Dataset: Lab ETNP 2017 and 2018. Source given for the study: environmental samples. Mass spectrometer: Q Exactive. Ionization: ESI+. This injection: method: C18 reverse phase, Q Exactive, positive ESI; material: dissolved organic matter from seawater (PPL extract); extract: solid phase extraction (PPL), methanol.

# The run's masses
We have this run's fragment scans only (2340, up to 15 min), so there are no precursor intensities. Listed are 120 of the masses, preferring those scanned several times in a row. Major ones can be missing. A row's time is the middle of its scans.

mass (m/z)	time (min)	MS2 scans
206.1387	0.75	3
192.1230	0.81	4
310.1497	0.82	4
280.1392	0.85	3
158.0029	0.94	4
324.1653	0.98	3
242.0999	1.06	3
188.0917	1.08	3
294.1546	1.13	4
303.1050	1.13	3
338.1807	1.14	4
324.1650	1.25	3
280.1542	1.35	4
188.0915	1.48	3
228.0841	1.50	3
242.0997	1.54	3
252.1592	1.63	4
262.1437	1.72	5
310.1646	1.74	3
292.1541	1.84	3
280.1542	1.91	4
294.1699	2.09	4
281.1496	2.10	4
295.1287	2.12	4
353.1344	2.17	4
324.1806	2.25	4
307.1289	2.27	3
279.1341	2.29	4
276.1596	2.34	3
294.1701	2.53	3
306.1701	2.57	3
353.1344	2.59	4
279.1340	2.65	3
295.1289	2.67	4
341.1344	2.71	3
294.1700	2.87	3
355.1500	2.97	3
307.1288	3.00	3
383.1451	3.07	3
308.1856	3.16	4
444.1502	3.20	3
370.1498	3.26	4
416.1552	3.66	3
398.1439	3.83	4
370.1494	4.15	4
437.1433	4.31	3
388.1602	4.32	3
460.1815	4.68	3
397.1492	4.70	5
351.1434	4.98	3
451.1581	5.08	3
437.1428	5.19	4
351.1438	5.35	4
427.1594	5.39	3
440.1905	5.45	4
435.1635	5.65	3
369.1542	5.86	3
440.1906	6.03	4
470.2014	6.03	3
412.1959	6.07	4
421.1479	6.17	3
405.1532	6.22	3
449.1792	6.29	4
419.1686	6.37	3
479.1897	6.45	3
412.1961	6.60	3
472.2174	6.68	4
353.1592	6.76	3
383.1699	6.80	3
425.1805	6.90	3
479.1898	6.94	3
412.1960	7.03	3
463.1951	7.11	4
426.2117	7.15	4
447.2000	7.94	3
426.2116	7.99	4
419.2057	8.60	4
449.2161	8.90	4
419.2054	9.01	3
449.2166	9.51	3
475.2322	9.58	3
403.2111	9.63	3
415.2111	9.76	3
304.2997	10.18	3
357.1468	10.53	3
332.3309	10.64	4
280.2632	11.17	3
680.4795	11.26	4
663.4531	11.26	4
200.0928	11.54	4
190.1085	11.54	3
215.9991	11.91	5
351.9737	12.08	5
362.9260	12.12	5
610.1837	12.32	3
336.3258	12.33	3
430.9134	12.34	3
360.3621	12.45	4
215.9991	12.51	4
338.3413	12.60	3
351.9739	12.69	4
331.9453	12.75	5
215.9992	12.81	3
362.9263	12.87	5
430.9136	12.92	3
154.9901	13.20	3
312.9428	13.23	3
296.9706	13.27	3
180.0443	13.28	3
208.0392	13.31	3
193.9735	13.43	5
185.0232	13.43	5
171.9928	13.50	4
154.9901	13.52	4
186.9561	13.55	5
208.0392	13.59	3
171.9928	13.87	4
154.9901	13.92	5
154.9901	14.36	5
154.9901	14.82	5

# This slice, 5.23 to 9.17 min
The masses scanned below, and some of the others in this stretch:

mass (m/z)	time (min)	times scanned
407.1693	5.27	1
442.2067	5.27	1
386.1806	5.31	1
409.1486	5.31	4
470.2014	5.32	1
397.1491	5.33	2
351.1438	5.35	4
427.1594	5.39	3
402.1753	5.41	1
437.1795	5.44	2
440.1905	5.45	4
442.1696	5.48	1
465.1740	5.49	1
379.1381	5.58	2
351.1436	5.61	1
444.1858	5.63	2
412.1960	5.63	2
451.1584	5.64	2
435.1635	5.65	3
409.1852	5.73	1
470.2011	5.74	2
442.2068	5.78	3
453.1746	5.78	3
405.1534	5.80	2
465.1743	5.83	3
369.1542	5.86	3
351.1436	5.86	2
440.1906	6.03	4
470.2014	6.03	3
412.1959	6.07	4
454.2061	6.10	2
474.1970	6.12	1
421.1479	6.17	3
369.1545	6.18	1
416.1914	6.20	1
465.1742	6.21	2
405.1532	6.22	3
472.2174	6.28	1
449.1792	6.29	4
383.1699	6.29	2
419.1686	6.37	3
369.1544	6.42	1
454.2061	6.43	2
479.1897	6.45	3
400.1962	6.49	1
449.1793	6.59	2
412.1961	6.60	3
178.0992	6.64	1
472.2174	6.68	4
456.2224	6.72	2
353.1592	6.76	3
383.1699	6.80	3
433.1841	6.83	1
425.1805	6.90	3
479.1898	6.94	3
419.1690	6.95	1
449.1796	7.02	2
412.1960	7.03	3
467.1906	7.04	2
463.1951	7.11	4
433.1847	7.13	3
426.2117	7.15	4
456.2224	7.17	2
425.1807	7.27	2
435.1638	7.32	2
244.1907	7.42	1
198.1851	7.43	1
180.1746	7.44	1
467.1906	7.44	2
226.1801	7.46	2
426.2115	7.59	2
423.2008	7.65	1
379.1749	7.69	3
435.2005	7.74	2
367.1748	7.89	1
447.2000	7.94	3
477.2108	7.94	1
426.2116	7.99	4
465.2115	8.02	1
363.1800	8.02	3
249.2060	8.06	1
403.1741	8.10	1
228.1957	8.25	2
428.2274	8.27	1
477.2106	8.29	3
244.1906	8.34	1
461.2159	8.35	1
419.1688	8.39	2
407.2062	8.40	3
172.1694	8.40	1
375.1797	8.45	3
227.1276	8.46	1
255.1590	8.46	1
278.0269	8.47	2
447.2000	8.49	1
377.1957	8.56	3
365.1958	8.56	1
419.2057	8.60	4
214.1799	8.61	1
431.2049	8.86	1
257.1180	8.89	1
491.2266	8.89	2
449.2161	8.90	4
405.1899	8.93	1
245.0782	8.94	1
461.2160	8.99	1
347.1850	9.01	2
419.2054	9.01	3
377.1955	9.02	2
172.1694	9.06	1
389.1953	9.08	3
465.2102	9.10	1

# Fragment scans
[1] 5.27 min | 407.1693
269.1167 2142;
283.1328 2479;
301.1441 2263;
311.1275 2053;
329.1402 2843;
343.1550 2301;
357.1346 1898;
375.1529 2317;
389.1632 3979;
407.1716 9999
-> C21H27O8+; most likely C21H26O8 as [M+H]+. No structure assigned. Confidence 0.84.
Peaks:
  407.1716: C21H27O8+ precursor
  343.1550: C20H23O5+ (CH2O2 + H2O lost)
  311.1275: C19H19O4+
  301.1441: C18H21O4+ (C3H6O4 lost)
  283.1328: C18H19O3+ (C3H8O5 lost)
  269.1167: C17H17O3+ (C4H10O5 lost)

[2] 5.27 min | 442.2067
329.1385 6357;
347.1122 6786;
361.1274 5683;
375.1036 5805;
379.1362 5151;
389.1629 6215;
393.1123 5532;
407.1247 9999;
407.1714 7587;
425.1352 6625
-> Ion formula C21H32NO9+; adduct and structure open. This scan alone may not settle the call.

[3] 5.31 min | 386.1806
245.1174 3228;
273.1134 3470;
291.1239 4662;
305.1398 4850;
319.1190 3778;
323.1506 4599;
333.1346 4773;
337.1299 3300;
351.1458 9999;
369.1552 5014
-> C18H28NO8+; most likely C18H24O8 as [M+NH4]+. No structure assigned.

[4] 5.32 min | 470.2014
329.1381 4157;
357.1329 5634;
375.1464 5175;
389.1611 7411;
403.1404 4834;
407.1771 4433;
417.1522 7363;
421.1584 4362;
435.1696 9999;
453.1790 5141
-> C22H32NO10+; most likely C22H28O10 as [M+NH4]+. No structure assigned.

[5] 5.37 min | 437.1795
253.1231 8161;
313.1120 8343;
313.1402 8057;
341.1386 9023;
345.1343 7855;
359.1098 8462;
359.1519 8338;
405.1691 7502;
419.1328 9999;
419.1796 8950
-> Ion formula C22H29O9+; adduct and structure open. Confidence 0.97.
Peaks:
  345.1343: C19H21O6+ (C3H8O3 lost)
  341.1386: C20H21O5+
  253.1231: C17H17O2+ (C5H12O7 lost)

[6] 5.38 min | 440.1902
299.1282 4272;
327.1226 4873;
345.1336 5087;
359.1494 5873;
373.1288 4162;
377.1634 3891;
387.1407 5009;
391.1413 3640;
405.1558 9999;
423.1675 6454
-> Ion formula C21H30NO9+; adduct and structure open. Confidence 0.99.
Peaks:
  373.1288: C20H21O7+
  359.1494: C20H23O6+
  345.1336: C19H21O6+
  327.1226: C19H19O5+
  299.1282: C18H19O4+

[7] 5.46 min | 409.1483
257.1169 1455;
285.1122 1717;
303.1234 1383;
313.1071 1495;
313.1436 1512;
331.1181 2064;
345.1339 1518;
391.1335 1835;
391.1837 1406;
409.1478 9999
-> C20H25O9+; most likely C20H24O9 as [M+H]+. No structure assigned. Confidence 0.90.
Peaks:
  409.1478: C20H25O9+ precursor
  345.1339: C19H21O6+ (CH2O2 + H2O lost)
  331.1181: C18H19O6+ (C2H6O3 lost)
  313.1436: C19H21O4+ (CH4O5 lost)
  313.1071: C18H17O5+
  303.1234: C17H19O5+ (C3H6O4 lost)
  285.1122: C17H17O4+ (C3H8O5 lost)
  257.1169: C16H17O3+ (C4H8O6 lost)

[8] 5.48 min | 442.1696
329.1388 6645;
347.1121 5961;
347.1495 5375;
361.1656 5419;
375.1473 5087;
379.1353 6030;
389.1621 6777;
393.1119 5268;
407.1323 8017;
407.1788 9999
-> C20H28NO10+; most likely C20H24O10 as [M+NH4]+. No structure assigned. Confidence 0.96.
Peaks:
  347.1495: C19H23O6+ (CH5NO4 lost)
  347.1121: C18H19O7+
  329.1388: C19H21O5+

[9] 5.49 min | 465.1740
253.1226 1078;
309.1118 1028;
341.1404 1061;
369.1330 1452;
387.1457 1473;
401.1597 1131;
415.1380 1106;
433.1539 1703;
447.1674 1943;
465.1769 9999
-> Best ion formula, uncertain: C23H29O10+. This scan alone may not settle the call. Confidence 0.79.
Peaks:
  465.1769: C23H29O10+ precursor
  415.1380: C22H23O8+
  401.1597: C22H25O7+ (CH2O2 + H2O lost)
  369.1330: C21H21O6+
  253.1226: C17H17O2+

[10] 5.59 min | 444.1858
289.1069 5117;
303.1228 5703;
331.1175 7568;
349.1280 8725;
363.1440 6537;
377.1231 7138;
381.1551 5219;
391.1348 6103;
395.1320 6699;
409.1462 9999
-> Ion formula C20H30NO10+; adduct and structure open. Confidence 1.00.
Peaks:
  381.1551: C19H25O8+ (CH5NO2 lost)
  377.1231: C19H21O8+
  363.1440: C19H23O7+
  349.1280: C18H21O7+
  331.1175: C18H19O6+
  303.1228: C17H19O5+

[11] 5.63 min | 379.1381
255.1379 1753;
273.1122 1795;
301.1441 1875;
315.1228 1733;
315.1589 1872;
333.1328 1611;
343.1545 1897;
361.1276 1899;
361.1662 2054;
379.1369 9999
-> Best ion formula, uncertain: C19H23O8+. Confidence 0.81.
Peaks:
  379.1369: C19H23O8+ precursor
  361.1276: C19H21O7+ (H2O lost)
  333.1328: C18H21O6+ (CH2O2 lost)
  315.1228: C18H19O5+ (CH2O2 + H2O lost)
  301.1441: C18H21O4+ (CH2O4 lost)
  273.1122: C16H17O4+ (C3H6O4 lost)
  255.1379: C17H19O2+ (C2H4O6 lost)

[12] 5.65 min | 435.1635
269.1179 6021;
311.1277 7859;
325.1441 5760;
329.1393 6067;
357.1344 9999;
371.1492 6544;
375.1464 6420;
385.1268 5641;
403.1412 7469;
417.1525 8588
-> Likely metal adduct ion. Confidence 0.58.

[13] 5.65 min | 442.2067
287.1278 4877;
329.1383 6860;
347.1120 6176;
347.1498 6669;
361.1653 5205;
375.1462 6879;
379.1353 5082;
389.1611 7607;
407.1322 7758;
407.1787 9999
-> C21H32NO9+; most likely C21H28O9 as [M+NH4]+. No structure assigned.

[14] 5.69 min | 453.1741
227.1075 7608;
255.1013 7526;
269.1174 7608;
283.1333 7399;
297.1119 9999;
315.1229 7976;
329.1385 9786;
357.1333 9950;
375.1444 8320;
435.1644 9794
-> C22H29O10+; most likely C22H28O10 as [M+H]+. No structure assigned. Confidence 0.84.
Peaks:
  435.1644: C22H27O9+ (H2O lost)
  375.1444: C20H23O7+ (C2H6O3 lost)
  357.1333: C20H21O6+
  329.1385: C19H21O5+ (C3H8O5 lost)
  315.1229: C18H19O5+ (C4H10O5 lost)
  283.1333: C18H19O3+ (C4H10O7 lost)
  269.1174: C17H17O3+ (C5H12O7 lost)
  255.1013: C16H15O3+ (C6H14O7 lost)
  227.1075: C15H15O2+

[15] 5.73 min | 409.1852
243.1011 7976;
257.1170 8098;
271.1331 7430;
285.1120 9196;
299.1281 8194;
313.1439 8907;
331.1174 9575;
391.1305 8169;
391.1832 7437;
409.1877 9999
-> C21H29O8+; most likely C21H28O8 as [M+H]+. No structure assigned. Confidence 0.89.
Peaks:
  409.1877: C21H29O8+ precursor
  331.1174: C18H19O6+
  313.1439: C19H21O4+
  299.1281: C18H19O4+
  271.1331: C17H19O3+ (C4H10O5 lost)
  257.1170: C16H17O3+ (C5H12O5 lost)
  243.1011: C15H15O3+ (C6H14O5 lost)

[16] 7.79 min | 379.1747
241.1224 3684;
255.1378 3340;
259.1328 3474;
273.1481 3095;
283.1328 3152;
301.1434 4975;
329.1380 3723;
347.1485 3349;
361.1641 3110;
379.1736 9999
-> C20H27O7+; most likely C20H26O7 as [M+H]+. No structure assigned. Confidence 0.89.
Peaks:
  379.1736: C20H27O7+ precursor
  361.1641: C20H25O6+ (H2O lost)
  347.1485: C19H23O6+ (CH4O lost)
  329.1380: C19H21O5+
  301.1434: C18H21O4+ (C2H6O3 lost)
  283.1328: C18H19O3+
  273.1481: C17H21O3+ (C3H6O4 lost)
  259.1328: C16H19O3+ (C4H8O4 lost)
  255.1378: C17H19O2+ (C3H8O5 lost)
  241.1224: C16H17O2+ (C4H10O5 lost)

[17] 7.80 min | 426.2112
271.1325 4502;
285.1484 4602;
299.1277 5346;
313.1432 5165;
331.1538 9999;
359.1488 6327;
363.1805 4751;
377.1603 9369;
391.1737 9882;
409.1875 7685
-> C21H32NO8+; most likely C21H28O8 as [M+NH4]+. No structure assigned. Confidence 0.96.
Peaks:
  377.1603: C20H25O7+
  363.1805: C20H27O6+ (CH5NO2 lost)
  359.1488: C20H23O6+
  331.1538: C19H23O5+
  313.1432: C19H21O4+
  299.1277: C18H19O4+
  285.1484: C18H21O3+

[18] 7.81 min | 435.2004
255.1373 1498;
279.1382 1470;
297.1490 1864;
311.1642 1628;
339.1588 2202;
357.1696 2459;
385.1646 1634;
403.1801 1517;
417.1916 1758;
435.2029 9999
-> C23H31O8+; most likely C23H30O8 as [M+H]+. No structure assigned. Confidence 0.93.
Peaks:
  435.2029: C23H31O8+ precursor
  417.1916: C23H29O7+ (H2O lost)
  385.1646: C22H25O6+
  357.1696: C21H25O5+ (C2H6O3 lost)
  339.1588: C21H23O4+
  311.1642: C20H23O3+ (C3H8O5 lost)
  297.1490: C19H21O3+ (C4H10O5 lost)
  255.1373: C17H19O2+ (C6H12O6 lost)

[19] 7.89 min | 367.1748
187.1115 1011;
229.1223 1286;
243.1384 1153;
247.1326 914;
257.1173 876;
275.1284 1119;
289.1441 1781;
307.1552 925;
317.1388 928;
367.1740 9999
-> C19H27O7+; most likely C19H26O7 as [M+H]+. No structure assigned. Confidence 0.95.
Peaks:
  367.1740: C19H27O7+ precursor
  317.1388: C18H21O5+
  289.1441: C17H21O4+ (C2H6O3 lost)
  275.1284: C16H19O4+ (C3H8O3 lost)
  257.1173: C16H17O3+
  247.1326: C15H19O3+ (C4H8O4 lost)
  243.1384: C16H19O2+ (C3H8O5 lost)
  229.1223: C15H17O2+ (C4H10O5 lost)
  187.1115: C13H15O+ (C6H12O6 lost)

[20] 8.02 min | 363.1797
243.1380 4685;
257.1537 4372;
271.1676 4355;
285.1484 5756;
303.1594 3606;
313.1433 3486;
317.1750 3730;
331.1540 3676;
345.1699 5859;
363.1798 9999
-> Ion formula C20H27O6+; adduct and structure open. Confidence 1.00.
Peaks:
  363.1798: C20H27O6+ precursor
  345.1699: C20H25O5+ (H2O lost)
  331.1540: C19H23O5+ (CH4O lost)
  317.1750: C19H25O4+ (CH2O2 lost)
  313.1433: C19H21O4+
  303.1594: C18H23O4+ (C2H4O2 lost)
  285.1484: C18H21O3+ (C2H6O3 lost)
  257.1537: C17H21O2+ (C3H6O4 lost)
  243.1380: C16H19O2+ (C4H8O4 lost)

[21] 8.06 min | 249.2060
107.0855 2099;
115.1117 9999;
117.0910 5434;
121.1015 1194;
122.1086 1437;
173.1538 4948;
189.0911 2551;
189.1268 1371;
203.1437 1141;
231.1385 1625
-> C13H29O4+; most likely C13H28O4 as [M+H]+. No structure assigned. Confidence 0.98. Likely class: Organooxygen compounds.
Peaks:
  173.1538: C10H21O2+ (C3H8O2 lost)
  121.1015: C9H13+
  117.0910: C6H13O2+ (C7H16O2 lost)
  115.1117: C7H15O+ (C6H14O3 lost)
  107.0855: C8H11+

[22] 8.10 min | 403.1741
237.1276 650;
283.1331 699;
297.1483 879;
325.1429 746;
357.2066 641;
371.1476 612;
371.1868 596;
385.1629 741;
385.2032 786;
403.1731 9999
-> Ion formula C22H27O7+; adduct and structure open. May be an in-source fragment. Confidence 0.95.
Peaks:
  403.1731: C22H27O7+ precursor
  325.1429: C20H21O4+ (C2H6O3 lost)
  297.1483: C19H21O3+ (C3H6O4 lost)
  283.1331: C18H19O3+ (C4H8O4 lost)
  237.1276: C17H17O+ (C5H10O6 lost)

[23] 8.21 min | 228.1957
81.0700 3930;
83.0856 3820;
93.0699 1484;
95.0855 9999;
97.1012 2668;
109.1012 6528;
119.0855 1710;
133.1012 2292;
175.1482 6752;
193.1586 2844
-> Ion formula C13H26NO2+; adduct and structure open. Confidence 1.00.
Peaks:
  193.1586: C13H21O+ (H2O + NH3 lost)
  175.1482: C13H19+ (2 H2O + NH3 lost)
  133.1012: C10H13+
  119.0855: C9H11+
  109.1012: C8H13+ (C5H13NO2 lost)
  97.1012: C7H13+ (C6H13NO2 lost)
  95.0855: C7H11+ (C6H15NO2 lost)
  93.0699: C7H9+
  83.0856: C6H11+ (C7H15NO2 lost)
  81.0700: C6H9+ (C7H17NO2 lost)

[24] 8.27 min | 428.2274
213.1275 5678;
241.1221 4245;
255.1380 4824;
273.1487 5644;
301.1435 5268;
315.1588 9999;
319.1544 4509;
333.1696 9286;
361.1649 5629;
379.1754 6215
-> C21H34NO8+; most likely C21H30O8 as [M+NH4]+. No structure assigned. Confidence 0.98.
Peaks:
  379.1754: C20H27O7+
  361.1649: C20H25O6+
  333.1696: C19H25O5+
  319.1544: C18H23O5+
  315.1588: C19H23O4+
  301.1435: C18H21O4+
  213.1275: C15H17O+

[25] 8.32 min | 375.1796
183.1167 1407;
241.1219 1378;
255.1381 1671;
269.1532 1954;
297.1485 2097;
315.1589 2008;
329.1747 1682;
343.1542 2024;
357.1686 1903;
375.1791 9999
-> Ion formula C21H27O6+; adduct and structure open. Confidence 1.00.
Peaks:
  375.1791: C21H27O6+ precursor
  357.1686: C21H25O5+ (H2O lost)
  343.1542: C20H23O5+ (CH4O lost)
  329.1747: C20H25O4+ (CH2O2 lost)
  315.1589: C19H23O4+ (C2H4O2 lost)
  297.1485: C19H21O3+ (C2H6O3 lost)
  269.1532: C18H21O2+ (C3H6O4 lost)
  255.1381: C17H19O2+ (C4H8O4 lost)
  241.1219: C16H17O2+ (C5H10O4 lost)
  183.1167: C14H15+ (C7H12O6 lost)

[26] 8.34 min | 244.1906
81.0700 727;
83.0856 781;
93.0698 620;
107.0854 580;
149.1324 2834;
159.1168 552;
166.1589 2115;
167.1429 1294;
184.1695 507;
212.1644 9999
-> C13H26NO3+; most likely C13H25NO3 as [M+H]+. No structure assigned. Confidence 1.00. Likely class: Fatty Acyls.
Peaks:
  212.1644: C12H22NO2+ (CH4O lost)
  184.1695: C11H22NO+ (C2H4O2 lost)
  167.1429: C11H19O+ (C2H7NO2 lost)
  166.1589: C11H20N+ (C2H6O3 lost)
  159.1168: C12H15+
  149.1324: C11H17+
  107.0854: C8H11+
  93.0698: C7H9+
  83.0856: C6H11+ (C7H15NO3 lost)
  81.0700: C6H9+ (C7H17NO3 lost)

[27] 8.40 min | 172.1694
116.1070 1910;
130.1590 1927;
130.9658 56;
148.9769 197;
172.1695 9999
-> C10H22NO+; most likely C10H21NO as [M+H]+. No structure assigned. Confidence 0.98. Likely class: Carboxylic acids and derivatives.
Peaks:
  172.1695: C10H22NO+ precursor
  130.1590: C8H20N+ (C2H2O lost)
  116.1070: C6H14NO+ (C4H8 lost)
Structure candidates for C10H21NO [M+H]+, most likely first:
  N,N-Dibutylacetamide, CCCCN(CCCC)C(C)=O, p=0.17
  none of these, p=0.83

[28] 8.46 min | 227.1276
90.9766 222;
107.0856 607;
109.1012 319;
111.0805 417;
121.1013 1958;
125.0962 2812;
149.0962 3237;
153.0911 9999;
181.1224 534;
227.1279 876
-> Ion formula C12H19O4+; adduct and structure open. Confidence 1.00.
Peaks:
  227.1279: C12H19O4+ precursor
  181.1224: C11H17O2+ (CH2O2 lost)
  153.0911: C9H13O2+ (C3H6O2 lost)
  149.0962: C10H13O+ (C2H6O3 lost)
  125.0962: C8H13O+ (C4H6O3 lost)
  121.1013: C9H13+ (C3H6O4 lost)
  111.0805: C7H11O+ (C5H8O3 lost)
  107.0856: C8H11+ (C4H8O4 lost)

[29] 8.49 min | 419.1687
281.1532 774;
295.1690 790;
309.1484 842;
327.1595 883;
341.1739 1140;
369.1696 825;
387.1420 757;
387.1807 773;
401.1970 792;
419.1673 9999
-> Best ion formula, uncertain: C20H28NaO8+. Another ion of the same compound would help confirm this. Confidence 0.70.
Peaks:
  419.1673: C20H28NaO8+ precursor
  387.1420: C19H24NaO7+ (CH4O lost)
  327.1595: C20H23O4+
  281.1532: C19H21O2+

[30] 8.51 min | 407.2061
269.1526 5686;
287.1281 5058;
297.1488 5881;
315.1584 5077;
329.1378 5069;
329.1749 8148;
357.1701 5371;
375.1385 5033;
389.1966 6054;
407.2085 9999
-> C22H31O7+; most likely C22H30O7 as [M+H]+. No structure assigned. Confidence 0.93.
Peaks:
  407.2085: C22H31O7+ precursor
  389.1966: C22H29O6+ (H2O lost)
  357.1701: C21H25O5+
  329.1749: C20H25O4+ (C2H6O3 lost)
  329.1378: C19H21O5+
  315.1584: C19H23O4+ (C3H8O3 lost)
  297.1488: C19H21O3+
  287.1281: C17H19O4+ (C5H12O3 lost)

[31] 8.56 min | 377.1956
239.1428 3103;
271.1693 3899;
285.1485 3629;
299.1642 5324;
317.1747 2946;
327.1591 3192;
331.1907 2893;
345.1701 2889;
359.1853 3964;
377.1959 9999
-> C21H29O6+; most likely C21H28O6 as [M+H]+. No structure assigned. Confidence 0.86.
Peaks:
  377.1959: C21H29O6+ precursor
  359.1853: C21H27O5+ (H2O lost)
  345.1701: C20H25O5+ (CH4O lost)
  331.1907: C20H27O4+ (CH2O2 lost)
  327.1591: C20H23O4+
  317.1747: C19H25O4+ (C2H4O2 lost)
  299.1642: C19H23O3+ (C2H6O3 lost)
  285.1485: C18H21O3+ (C3H8O3 lost)
  271.1693: C18H23O2+ (C3H6O4 lost)
  239.1428: C17H19O+ (C4H10O5 lost)

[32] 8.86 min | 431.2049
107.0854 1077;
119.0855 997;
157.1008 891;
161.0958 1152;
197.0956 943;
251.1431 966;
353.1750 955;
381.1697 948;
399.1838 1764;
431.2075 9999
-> Best ion formula, uncertain: C24H31O7+. This scan alone may not settle the call. Confidence 0.90.
Peaks:
  431.2075: C24H31O7+ precursor
  381.1697: C23H25O5+
  353.1750: C22H25O4+ (C2H6O3 lost)
  251.1431: C18H19O+ (C6H12O6 lost)
  197.0956: C14H13O+
  161.0958: C11H13O+
  157.1008: C12H13+
  119.0855: C9H11+
  107.0854: C8H11+
Structure candidates for C24H30O7 [M+H]+, most likely first:
  Terretonin C, C=C1CC2(O)C3(C)CCC(=O)C(C)(C)C3=C(O)C(=O)C2(C)C2C(=O)OC(C)C(=O)C12C, p=0.16
  CC1OC2OC(=O)C3(C)CC4=C(CO)C5=C(CCC4(C)C(C1=O)C23)C(C)(C)OC(=O)C5, p=0.05
  CC1OC2OC(=O)C3(C)CC4C(C)C5=C(CC(=O)C4(C)C(C1=O)C23)C(C)(C)OC(=O)C5 (in silico), p=0.03
  none of these, p=0.76

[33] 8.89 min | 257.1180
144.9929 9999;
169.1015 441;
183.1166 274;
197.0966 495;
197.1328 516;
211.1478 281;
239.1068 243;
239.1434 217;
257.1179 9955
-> Best ion formula, uncertain: C11H22NaO3S+. Confidence 0.67.
Peaks:
  257.1179: C11H22NaO3S+ precursor
  197.0966: C9H18NaOS+ (C2H4O2 lost)
  169.1015: C8H18NaS+ (C3H4O3 lost)
  144.9929: C3H6NaO3S+ (C8H16 lost)

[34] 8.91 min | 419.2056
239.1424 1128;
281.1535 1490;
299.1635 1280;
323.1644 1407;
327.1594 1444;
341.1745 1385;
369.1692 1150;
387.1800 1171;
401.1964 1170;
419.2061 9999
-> Ion formula C23H31O7+; adduct and structure open. Confidence 0.96.
Peaks:
  419.2061: C23H31O7+ precursor
  401.1964: C23H29O6+ (H2O lost)
  387.1800: C22H27O6+ (CH4O lost)
  369.1692: C22H25O5+
  341.1745: C21H25O4+ (C2H6O3 lost)
  327.1594: C20H23O4+ (C3H8O3 lost)
  323.1644: C21H23O3+
  299.1635: C19H23O3+ (C4H8O4 lost)
  281.1535: C19H21O2+ (C4H10O5 lost)
  239.1424: C17H19O+ (C6H12O6 lost)

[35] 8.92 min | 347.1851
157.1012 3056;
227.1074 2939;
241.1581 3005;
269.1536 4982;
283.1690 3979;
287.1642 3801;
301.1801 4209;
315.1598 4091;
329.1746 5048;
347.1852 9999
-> Ion formula C20H27O5+; adduct and structure open. Confidence 1.00.
Peaks:
  347.1852: C20H27O5+ precursor
  329.1746: C20H25O4+ (H2O lost)
  315.1598: C19H23O4+ (CH4O lost)
  301.1801: C19H25O3+ (CH2O2 lost)
  287.1642: C18H23O3+ (C2H4O2 lost)
  283.1690: C19H23O2+ (CH2O2 + H2O lost)
  269.1536: C18H21O2+ (C2H6O3 lost)
  241.1581: C17H21O+ (C3H6O4 lost)
  227.1074: C15H15O2+ (C5H12O3 lost)
  157.1012: C12H13+ (C8H14O5 lost)

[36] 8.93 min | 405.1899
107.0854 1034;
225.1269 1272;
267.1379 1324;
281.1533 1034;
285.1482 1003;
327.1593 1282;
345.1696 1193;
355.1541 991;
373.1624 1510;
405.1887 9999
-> Ion formula C22H29O7+; adduct and structure open. Confidence 1.00.
Peaks:
  405.1887: C22H29O7+ precursor
  355.1541: C21H23O5+
  345.1696: C20H25O5+ (C2H4O2 lost)
  327.1593: C20H23O4+ (C2H6O3 lost)
  285.1482: C18H21O3+ (C4H8O4 lost)
  281.1533: C19H21O2+ (C3H8O5 lost)
  267.1379: C18H19O2+ (C4H10O5 lost)
  225.1269: C16H17O+ (C6H12O6 lost)
  107.0854: C8H11+

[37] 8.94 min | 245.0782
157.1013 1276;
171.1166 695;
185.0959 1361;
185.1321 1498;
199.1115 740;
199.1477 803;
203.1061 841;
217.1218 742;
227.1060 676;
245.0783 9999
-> Best ion formula, uncertain: C12H14NaO4+.

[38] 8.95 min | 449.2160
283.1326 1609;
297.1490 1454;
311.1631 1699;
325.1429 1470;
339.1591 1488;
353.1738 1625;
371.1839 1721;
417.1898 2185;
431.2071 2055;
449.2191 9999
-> Best ion formula, uncertain: C24H33O8+. Confidence 0.57.
Peaks:
  449.2191: C24H33O8+ precursor
  431.2071: C24H31O7+ (H2O lost)
  417.1898: C23H29O7+ (CH4O lost)
  353.1738: C22H25O4+
  339.1591: C21H23O4+
  297.1490: C19H21O3+ (C5H12O5 lost)
  283.1326: C18H19O3+ (C6H14O5 lost)
Structure candidates for C24H32O8 [M+H]+, most likely first:
  CC(=O)OCC1=CC2C3C(C)(C)C3(OC(C)=O)C(O)C(C)C2(O)C2C=C(C)C(=O)C2(O)C1, p=0.19
  none of these, p=0.81

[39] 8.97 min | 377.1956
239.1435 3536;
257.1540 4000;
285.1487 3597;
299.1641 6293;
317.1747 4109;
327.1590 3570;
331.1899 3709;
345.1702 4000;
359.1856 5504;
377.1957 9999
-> C21H29O6+; most likely C21H28O6 as [M+H]+. No structure assigned. Confidence 0.90.
Peaks:
  377.1957: C21H29O6+ precursor
  359.1856: C21H27O5+ (H2O lost)
  345.1702: C20H25O5+ (CH4O lost)
  331.1899: C20H27O4+ (CH2O2 lost)
  327.1590: C20H23O4+
  317.1747: C19H25O4+ (C2H4O2 lost)
  299.1641: C19H23O3+ (C2H6O3 lost)
  285.1487: C18H21O3+ (C3H8O3 lost)
  257.1540: C17H21O2+ (C4H8O4 lost)
  239.1435: C17H19O+ (C4H10O5 lost)

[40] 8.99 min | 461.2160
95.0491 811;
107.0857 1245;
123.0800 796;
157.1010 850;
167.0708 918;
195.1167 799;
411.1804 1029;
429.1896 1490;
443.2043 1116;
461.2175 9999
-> Best ion formula, uncertain: C25H33O8+. Confidence 0.77.
Peaks:
  461.2175: C25H33O8+ precursor
  429.1896: C24H29O7+ (CH4O lost)
  411.1804: C24H27O6+
  195.1167: C15H15+
  167.0708: C9H11O3+
  157.1010: C12H13+
  123.0800: C8H11O+
  107.0857: C8H11+
  95.0491: C6H7O+

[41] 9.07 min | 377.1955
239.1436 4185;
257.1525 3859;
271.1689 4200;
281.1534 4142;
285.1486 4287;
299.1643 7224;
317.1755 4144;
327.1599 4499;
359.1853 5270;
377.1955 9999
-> C21H29O6+; most likely C21H28O6 as [M+H]+. No structure assigned. Confidence 0.88.
Peaks:
  377.1955: C21H29O6+ precursor
  359.1853: C21H27O5+ (H2O lost)
  327.1599: C20H23O4+
  317.1755: C19H25O4+ (C2H4O2 lost)
  299.1643: C19H23O3+ (C2H6O3 lost)
  285.1486: C18H21O3+ (C3H8O3 lost)
  281.1534: C19H21O2+
  271.1689: C18H23O2+ (C3H6O4 lost)
  239.1436: C17H19O+ (C4H10O5 lost)

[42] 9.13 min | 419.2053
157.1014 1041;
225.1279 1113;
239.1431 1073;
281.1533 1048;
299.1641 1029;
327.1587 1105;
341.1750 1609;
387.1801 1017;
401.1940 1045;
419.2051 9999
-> Ion formula C23H31O7+; adduct and structure open. Confidence 0.97. Likely class: Prenol lipids. This scan alone may not settle the call.
Peaks:
  419.2051: C23H31O7+ precursor
  387.1801: C22H27O6+ (CH4O lost)
  341.1750: C21H25O4+ (C2H6O3 lost)
  327.1587: C20H23O4+ (C3H8O3 lost)
  299.1641: C19H23O3+ (C4H8O4 lost)
  281.1533: C19H21O2+ (C4H10O5 lost)
  239.1431: C17H19O+ (C6H12O6 lost)
  225.1279: C16H17O+ (C7H14O6 lost)
  157.1014: C12H13+

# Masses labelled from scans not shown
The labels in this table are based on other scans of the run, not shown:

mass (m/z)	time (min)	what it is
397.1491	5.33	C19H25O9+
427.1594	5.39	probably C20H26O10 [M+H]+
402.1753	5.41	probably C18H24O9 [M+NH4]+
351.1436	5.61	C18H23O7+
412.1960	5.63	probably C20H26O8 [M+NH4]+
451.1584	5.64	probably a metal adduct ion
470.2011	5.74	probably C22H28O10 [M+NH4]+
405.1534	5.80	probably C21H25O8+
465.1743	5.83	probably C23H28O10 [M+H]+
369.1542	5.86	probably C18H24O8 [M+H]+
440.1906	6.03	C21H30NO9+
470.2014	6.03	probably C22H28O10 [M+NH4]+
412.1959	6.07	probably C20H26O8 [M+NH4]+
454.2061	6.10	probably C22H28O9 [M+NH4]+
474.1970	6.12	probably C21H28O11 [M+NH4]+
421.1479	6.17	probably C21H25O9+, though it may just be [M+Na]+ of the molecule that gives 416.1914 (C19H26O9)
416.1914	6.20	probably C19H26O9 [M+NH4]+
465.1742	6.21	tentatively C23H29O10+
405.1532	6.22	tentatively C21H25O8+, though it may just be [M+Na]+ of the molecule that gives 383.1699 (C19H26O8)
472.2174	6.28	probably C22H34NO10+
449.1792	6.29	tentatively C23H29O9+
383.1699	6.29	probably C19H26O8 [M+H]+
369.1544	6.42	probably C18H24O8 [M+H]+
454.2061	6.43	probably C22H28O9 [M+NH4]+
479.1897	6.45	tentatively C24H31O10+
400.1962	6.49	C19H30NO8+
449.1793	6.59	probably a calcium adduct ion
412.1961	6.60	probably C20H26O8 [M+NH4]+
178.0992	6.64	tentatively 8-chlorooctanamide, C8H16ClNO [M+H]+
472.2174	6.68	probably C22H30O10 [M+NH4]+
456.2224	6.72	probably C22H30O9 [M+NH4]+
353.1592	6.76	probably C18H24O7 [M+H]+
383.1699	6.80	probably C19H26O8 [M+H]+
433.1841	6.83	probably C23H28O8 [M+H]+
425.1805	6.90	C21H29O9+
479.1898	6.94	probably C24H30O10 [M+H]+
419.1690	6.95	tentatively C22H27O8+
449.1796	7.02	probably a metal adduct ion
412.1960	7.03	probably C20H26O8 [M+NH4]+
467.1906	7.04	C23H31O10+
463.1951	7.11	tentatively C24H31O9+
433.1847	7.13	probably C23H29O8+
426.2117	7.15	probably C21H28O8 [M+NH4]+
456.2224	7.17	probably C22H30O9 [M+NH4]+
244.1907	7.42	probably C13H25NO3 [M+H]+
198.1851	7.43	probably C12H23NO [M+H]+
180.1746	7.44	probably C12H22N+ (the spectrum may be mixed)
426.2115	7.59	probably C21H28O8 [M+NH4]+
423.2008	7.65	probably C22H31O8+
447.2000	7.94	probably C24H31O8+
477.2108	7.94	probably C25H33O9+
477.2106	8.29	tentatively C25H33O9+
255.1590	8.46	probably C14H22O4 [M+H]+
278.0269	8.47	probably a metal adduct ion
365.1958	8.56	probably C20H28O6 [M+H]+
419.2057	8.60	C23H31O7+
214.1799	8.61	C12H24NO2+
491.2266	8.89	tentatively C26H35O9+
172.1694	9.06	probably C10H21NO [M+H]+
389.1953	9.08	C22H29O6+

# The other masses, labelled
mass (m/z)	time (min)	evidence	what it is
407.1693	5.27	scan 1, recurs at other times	probably C21H26O8 [M+H]+ (perhaps background, or a peak's tail)
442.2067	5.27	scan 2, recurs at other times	probably C21H32NO9+ (perhaps background, or a peak's tail)
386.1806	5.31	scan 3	probably C18H24O8 [M+NH4]+
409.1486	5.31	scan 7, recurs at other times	probably C20H24O9 [M+H]+ (perhaps background, or a peak's tail)
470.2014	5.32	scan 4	probably C22H28O10 [M+NH4]+
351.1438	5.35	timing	probably [M+H-H2O]+ of the molecule that gives 386.1806 (C18H24O8)
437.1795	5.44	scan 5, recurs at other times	C22H29O9+ (perhaps background, or a peak's tail)
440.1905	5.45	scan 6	C21H30NO9+
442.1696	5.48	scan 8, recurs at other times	probably C20H24O10 [M+NH4]+ (perhaps background, or a peak's tail)
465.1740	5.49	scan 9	tentatively C23H29O10+
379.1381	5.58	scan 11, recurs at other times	tentatively C19H23O8+ (perhaps background, or a peak's tail)
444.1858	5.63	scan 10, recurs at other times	C20H30NO10+ (perhaps background, or a peak's tail)
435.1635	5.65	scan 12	probably a metal adduct ion
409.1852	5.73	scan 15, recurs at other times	probably C21H28O8 [M+H]+ (perhaps background, or a peak's tail)
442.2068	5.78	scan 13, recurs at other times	probably C21H28O9 [M+NH4]+ (perhaps background, or a peak's tail)
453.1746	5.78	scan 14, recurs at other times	probably C22H28O10 [M+H]+ (perhaps background, or a peak's tail)
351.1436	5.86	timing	probably [M+H-H2O]+ of the molecule that gives 369.1542 (C18H24O8)
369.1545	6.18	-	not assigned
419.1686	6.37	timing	probably [M+H-H2O]+ of the molecule that gives 454.2061 (C22H28O9)
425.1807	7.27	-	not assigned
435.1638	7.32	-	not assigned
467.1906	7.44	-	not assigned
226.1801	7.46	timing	probably [M+H-H2O]+ of the molecule that gives 244.1907 (C13H25NO3)
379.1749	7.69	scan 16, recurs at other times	probably C20H26O7 [M+H]+ (perhaps background, or a peak's tail)
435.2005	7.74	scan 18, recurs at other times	probably C23H30O8 [M+H]+ (perhaps background, or a peak's tail)
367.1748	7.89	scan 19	probably C19H26O7 [M+H]+
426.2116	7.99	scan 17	probably C21H28O8 [M+NH4]+
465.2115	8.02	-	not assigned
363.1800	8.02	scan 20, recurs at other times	C20H27O6+ (perhaps background, or a peak's tail)
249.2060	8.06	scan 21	probably C13H28O4 [M+H]+
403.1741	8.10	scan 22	probably C22H27O7+
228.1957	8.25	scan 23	C13H26NO2+
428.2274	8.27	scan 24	probably C21H30O8 [M+NH4]+
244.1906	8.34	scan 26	probably C13H25NO3 [M+H]+
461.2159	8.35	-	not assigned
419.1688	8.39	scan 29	tentatively C20H28NaO8+
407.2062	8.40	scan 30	probably C22H30O7 [M+H]+
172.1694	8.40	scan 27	probably C10H21NO [M+H]+
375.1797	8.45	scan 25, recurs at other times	C21H27O6+ (perhaps background, or a peak's tail)
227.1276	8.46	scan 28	C12H19O4+
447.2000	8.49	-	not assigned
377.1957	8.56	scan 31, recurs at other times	probably C21H28O6 [M+H]+ (perhaps background, or a peak's tail)
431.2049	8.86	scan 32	tentatively C24H31O7+
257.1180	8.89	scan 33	tentatively C11H22NaO3S+
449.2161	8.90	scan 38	tentatively C24H33O8+
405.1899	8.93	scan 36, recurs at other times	C22H29O7+ (perhaps background, or a peak's tail)
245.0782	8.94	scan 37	tentatively C12H14NaO4+
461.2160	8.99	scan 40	tentatively C25H33O8+
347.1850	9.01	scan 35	C20H27O5+
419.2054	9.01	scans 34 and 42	C23H31O7+
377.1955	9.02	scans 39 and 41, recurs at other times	probably C21H28O6 [M+H]+ (perhaps background, or a peak's tail)
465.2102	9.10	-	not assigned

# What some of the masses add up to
- At 5.31 min, 2 masses probably come from one molecule, C18H24O8: 386.1806 [M+NH4]+ and 351.1438 [M+H-H2O]+.
- At 5.86 min, 2 masses probably come from one molecule, C18H24O8: 369.1542 [M+H]+ and 351.1436 [M+H-H2O]+.
- At 6.43 min, 2 masses probably come from one molecule, C22H28O9: 454.2061 [M+NH4]+ and 419.1686 [M+H-H2O]+.
- At 7.42 min, 2 masses probably come from one molecule, C13H25NO3: 244.1907 [M+H]+ and 226.1801 [M+H-H2O]+.